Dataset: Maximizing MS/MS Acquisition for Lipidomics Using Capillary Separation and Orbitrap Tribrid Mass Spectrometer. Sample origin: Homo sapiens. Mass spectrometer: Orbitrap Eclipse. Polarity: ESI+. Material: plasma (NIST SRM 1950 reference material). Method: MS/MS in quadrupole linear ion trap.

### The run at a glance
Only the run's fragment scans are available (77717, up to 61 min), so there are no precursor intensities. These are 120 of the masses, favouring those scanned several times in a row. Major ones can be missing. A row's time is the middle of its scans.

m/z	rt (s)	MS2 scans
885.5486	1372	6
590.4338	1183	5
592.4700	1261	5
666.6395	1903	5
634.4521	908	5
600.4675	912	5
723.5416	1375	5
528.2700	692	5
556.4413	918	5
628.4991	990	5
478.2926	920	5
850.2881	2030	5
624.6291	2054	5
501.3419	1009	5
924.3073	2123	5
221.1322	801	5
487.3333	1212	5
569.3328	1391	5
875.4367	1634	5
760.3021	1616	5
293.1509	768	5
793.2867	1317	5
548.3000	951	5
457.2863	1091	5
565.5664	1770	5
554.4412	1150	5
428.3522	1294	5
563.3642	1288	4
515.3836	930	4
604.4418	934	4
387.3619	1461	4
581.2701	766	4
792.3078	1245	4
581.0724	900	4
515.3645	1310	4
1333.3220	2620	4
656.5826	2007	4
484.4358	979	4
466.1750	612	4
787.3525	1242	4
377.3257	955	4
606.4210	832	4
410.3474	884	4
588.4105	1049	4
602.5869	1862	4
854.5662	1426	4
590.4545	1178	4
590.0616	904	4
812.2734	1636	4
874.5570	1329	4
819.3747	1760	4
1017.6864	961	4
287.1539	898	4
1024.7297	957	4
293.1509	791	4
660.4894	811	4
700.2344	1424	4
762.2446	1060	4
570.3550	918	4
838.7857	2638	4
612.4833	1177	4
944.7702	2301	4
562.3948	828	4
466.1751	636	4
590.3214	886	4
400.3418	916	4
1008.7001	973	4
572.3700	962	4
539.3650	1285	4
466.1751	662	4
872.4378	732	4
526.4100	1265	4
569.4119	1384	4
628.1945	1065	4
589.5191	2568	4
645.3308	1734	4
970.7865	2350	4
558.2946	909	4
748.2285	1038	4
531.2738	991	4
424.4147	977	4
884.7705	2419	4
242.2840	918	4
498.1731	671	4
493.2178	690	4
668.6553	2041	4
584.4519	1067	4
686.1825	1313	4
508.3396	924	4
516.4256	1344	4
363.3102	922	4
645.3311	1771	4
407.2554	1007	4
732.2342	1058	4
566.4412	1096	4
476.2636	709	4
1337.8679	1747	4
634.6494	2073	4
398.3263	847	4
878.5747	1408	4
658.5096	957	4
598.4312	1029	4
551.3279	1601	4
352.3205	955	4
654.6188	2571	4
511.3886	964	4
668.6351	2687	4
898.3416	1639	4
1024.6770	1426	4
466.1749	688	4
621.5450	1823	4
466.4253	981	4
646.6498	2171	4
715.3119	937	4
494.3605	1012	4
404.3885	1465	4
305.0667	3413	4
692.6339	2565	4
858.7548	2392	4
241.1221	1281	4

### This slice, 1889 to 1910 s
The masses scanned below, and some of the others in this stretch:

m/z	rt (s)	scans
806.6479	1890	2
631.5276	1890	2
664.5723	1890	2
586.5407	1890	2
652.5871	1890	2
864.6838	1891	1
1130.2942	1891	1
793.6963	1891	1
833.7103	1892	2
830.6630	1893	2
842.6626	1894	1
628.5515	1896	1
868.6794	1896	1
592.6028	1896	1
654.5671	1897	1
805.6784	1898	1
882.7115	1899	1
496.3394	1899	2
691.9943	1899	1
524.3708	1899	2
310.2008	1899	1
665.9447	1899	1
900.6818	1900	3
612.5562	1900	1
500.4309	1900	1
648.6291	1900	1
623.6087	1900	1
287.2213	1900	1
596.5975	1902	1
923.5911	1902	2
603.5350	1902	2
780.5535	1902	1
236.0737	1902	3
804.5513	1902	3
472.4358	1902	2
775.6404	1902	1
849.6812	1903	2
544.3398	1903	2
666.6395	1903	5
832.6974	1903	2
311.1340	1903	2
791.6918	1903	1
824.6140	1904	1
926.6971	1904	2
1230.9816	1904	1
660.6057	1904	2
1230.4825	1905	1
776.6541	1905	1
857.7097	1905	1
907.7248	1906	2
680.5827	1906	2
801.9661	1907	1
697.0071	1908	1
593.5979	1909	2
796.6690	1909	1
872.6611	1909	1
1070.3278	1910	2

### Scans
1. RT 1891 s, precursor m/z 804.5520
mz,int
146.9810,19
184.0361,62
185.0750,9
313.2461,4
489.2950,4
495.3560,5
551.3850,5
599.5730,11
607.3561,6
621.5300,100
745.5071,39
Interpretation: Ion formula C46H79NO8P+; adduct and structure open. This scan alone may not settle the call.

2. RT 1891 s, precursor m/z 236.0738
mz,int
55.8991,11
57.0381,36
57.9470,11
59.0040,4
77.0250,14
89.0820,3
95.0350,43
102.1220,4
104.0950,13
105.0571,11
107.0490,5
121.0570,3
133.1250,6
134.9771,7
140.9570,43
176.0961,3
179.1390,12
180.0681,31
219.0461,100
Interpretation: Best ion formula, uncertain: C12H14NO2S+.

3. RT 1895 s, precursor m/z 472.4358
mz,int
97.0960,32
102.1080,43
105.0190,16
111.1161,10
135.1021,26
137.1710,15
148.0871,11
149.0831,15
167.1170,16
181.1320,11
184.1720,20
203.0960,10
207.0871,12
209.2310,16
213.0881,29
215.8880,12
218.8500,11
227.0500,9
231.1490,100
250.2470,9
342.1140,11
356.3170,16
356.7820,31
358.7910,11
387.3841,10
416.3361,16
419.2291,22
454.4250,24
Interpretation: Best ion formula, uncertain: C28H58NO4+. Some main peaks are unassigned, so the spectrum may be mixed.

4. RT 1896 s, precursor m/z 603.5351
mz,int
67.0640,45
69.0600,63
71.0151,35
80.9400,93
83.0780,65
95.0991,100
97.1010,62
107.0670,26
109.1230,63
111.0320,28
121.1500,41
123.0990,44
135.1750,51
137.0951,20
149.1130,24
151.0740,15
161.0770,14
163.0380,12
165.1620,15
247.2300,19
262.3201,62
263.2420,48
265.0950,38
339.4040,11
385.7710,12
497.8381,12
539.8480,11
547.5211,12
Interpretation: Best ion formula, uncertain: C39H71O4+.

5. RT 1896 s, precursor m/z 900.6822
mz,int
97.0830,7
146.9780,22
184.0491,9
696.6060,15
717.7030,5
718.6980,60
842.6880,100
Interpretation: C52H96NNaO7P+; most likely C52H96NO7P as [M+Na]+. No structure assigned. This scan alone may not settle the call. Estimated probability 0.88.
Annotated peaks: 842.6880 C51H96NaO5P+•

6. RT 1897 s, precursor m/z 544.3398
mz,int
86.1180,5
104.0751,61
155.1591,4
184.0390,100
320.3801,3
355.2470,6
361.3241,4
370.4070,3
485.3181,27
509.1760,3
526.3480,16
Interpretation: Best ion formula, uncertain: C28H51NO7P+. Estimated probability 0.57.
Annotated peaks: 184.0390 C11H6NO2+

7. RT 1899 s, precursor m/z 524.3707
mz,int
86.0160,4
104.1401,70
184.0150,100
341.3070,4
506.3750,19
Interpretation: Ion formula C26H55NO7P+; adduct and structure open. Estimated probability 0.95.
Annotated peaks: 184.0150 C7H7NO3P+

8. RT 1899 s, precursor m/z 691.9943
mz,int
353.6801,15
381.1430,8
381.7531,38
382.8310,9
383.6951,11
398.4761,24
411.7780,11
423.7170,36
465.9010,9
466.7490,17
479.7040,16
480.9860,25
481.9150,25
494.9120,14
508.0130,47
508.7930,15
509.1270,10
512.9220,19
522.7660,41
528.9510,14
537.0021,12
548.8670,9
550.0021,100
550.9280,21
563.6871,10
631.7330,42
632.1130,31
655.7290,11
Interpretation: Reads as inorganic or metal-containing ion. Estimated probability 0.65.

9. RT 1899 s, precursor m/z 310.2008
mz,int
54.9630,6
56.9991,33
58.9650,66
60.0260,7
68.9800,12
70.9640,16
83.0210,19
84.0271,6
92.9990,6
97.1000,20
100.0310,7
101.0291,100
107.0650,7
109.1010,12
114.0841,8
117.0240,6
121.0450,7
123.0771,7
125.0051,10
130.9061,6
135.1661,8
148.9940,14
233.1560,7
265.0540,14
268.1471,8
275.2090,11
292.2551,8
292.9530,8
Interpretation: Best ion formula, uncertain: C17H28NO4+. This scan alone may not settle the call. Some main peaks are unassigned, so the spectrum may be mixed.

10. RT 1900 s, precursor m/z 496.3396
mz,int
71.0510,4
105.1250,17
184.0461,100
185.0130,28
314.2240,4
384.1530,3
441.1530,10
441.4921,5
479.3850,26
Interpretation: Best ion formula, uncertain: C24H51NO7P+. This scan alone may not settle the call.

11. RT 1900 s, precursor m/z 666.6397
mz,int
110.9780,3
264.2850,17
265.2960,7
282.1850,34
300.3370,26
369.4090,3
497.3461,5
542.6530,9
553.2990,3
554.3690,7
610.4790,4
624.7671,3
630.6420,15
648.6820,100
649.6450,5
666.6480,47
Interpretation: Best ion formula, uncertain: C42H84NO4+. Some main peaks are unassigned, so the spectrum may be mixed.

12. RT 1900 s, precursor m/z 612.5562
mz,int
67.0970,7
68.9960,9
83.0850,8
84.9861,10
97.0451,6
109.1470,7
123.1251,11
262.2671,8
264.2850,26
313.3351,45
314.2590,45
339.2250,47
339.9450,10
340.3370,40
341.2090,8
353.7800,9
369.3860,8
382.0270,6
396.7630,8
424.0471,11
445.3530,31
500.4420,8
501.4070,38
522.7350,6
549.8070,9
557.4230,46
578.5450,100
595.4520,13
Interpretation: Best ion formula, uncertain: C37H74NO5+. Some main peaks are unassigned, so the spectrum may be mixed.

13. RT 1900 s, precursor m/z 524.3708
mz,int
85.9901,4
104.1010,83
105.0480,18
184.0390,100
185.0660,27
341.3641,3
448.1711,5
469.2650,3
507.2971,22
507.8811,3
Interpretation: Best ion formula, uncertain: C26H55NO7P+.

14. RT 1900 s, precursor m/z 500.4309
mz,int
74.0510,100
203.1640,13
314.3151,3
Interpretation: Best ion formula, uncertain: C29H58NO5+. Some main peaks are unassigned, so the spectrum may be mixed.

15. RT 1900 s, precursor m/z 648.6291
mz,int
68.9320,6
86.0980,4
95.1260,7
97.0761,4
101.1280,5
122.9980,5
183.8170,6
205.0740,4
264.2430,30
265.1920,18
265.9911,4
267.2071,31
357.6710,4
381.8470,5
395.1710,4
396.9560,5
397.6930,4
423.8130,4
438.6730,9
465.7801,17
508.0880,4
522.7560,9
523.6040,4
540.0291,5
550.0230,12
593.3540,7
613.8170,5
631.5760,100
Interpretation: Best ion formula, uncertain: C42H82NO3+. This scan alone may not settle the call. Some main peaks are unassigned, so the spectrum may be mixed.

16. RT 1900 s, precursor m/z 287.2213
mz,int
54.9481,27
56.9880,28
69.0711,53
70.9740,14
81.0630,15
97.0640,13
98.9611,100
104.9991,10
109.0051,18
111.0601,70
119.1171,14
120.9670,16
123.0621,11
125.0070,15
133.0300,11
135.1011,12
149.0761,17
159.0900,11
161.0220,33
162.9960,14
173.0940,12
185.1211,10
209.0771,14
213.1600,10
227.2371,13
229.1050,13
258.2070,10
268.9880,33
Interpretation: Best ion formula, uncertain: C16H31O4+. Some main peaks are unassigned, so the spectrum may be mixed.

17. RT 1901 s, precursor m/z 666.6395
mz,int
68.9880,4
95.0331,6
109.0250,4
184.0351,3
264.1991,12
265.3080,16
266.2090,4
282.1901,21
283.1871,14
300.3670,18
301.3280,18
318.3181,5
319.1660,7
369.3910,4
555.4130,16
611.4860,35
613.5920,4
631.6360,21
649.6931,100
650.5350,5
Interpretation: Best ion formula, uncertain: C42H84NO4+. Some main peaks are unassigned, so the spectrum may be mixed.

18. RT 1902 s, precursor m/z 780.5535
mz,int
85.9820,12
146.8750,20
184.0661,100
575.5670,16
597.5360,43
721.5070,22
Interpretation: Best ion formula, uncertain: C42H80NNaO8P+. This ion alone may not settle the call.

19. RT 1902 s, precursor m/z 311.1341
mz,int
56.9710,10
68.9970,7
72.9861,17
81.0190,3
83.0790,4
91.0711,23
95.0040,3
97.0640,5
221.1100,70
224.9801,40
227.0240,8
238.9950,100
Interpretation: Reads as siloxane background ion. This scan alone may not settle the call. Estimated probability 0.93.

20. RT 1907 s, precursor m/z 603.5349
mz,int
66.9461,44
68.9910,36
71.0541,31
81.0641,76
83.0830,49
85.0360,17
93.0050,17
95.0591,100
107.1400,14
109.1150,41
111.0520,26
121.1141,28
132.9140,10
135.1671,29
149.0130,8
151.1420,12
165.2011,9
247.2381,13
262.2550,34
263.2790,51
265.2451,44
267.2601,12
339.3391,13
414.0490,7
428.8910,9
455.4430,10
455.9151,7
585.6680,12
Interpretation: Best ion formula, uncertain: C39H71O4+.

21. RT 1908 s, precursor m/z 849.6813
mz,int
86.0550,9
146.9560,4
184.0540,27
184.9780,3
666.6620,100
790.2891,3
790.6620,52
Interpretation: [M+Na]+ of SM 43:2;O2, C48H95N2O6P. This scan alone may not settle the call. Estimated probability 0.92.

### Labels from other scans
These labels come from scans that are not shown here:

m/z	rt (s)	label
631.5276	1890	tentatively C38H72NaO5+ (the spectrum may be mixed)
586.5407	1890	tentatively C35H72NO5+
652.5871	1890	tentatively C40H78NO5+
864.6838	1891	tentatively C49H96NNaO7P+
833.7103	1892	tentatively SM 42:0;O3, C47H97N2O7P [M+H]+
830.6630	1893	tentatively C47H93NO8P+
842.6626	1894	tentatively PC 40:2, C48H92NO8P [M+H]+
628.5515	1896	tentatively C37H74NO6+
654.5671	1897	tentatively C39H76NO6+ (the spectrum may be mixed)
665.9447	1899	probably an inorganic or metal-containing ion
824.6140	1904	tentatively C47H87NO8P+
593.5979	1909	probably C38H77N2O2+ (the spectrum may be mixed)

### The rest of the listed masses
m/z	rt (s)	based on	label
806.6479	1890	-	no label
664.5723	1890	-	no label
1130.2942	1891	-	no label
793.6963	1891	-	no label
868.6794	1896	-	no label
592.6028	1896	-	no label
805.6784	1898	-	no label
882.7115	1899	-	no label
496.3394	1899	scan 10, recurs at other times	tentatively C24H51NO7P+ (perhaps background, or a peak's tail)
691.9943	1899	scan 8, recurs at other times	probably an inorganic or metal-containing ion (perhaps background, or a peak's tail)
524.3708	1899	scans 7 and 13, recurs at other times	C26H55NO7P+ (perhaps background, or a peak's tail)
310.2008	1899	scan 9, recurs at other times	tentatively C17H28NO4+ (the spectrum may be mixed) (perhaps background, or a peak's tail)
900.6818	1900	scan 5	probably C52H96NO7P [M+Na]+
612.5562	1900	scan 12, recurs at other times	tentatively C37H74NO5+ (the spectrum may be mixed) (perhaps background, or a peak's tail)
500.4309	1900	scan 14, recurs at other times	tentatively C29H58NO5+ (the spectrum may be mixed) (perhaps background, or a peak's tail)
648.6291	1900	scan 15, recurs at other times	tentatively C42H82NO3+ (the spectrum may be mixed) (perhaps background, or a peak's tail)
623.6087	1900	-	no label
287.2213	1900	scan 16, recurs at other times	tentatively C16H31O4+ (the spectrum may be mixed) (perhaps background, or a peak's tail)
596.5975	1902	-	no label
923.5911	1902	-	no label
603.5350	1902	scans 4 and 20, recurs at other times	tentatively C39H71O4+ (perhaps background, or a peak's tail)
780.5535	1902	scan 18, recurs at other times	tentatively C42H80NNaO8P+ (perhaps background, or a peak's tail)
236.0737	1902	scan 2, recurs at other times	tentatively C12H14NO2S+ (perhaps background, or a peak's tail)
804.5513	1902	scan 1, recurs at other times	probably C46H79NO8P+ (perhaps background, or a peak's tail)
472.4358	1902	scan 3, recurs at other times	tentatively C28H58NO4+ (the spectrum may be mixed) (perhaps background, or a peak's tail)
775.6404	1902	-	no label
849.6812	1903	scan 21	likely SM 43:2;O2, C48H95N2O6P [M+Na]+
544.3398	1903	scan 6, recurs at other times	tentatively C28H51NO7P+ (perhaps background, or a peak's tail)
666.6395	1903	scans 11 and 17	tentatively C42H84NO4+ (the spectrum may be mixed)
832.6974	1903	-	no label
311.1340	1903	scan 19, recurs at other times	probably a siloxane background ion (perhaps background, or a peak's tail)
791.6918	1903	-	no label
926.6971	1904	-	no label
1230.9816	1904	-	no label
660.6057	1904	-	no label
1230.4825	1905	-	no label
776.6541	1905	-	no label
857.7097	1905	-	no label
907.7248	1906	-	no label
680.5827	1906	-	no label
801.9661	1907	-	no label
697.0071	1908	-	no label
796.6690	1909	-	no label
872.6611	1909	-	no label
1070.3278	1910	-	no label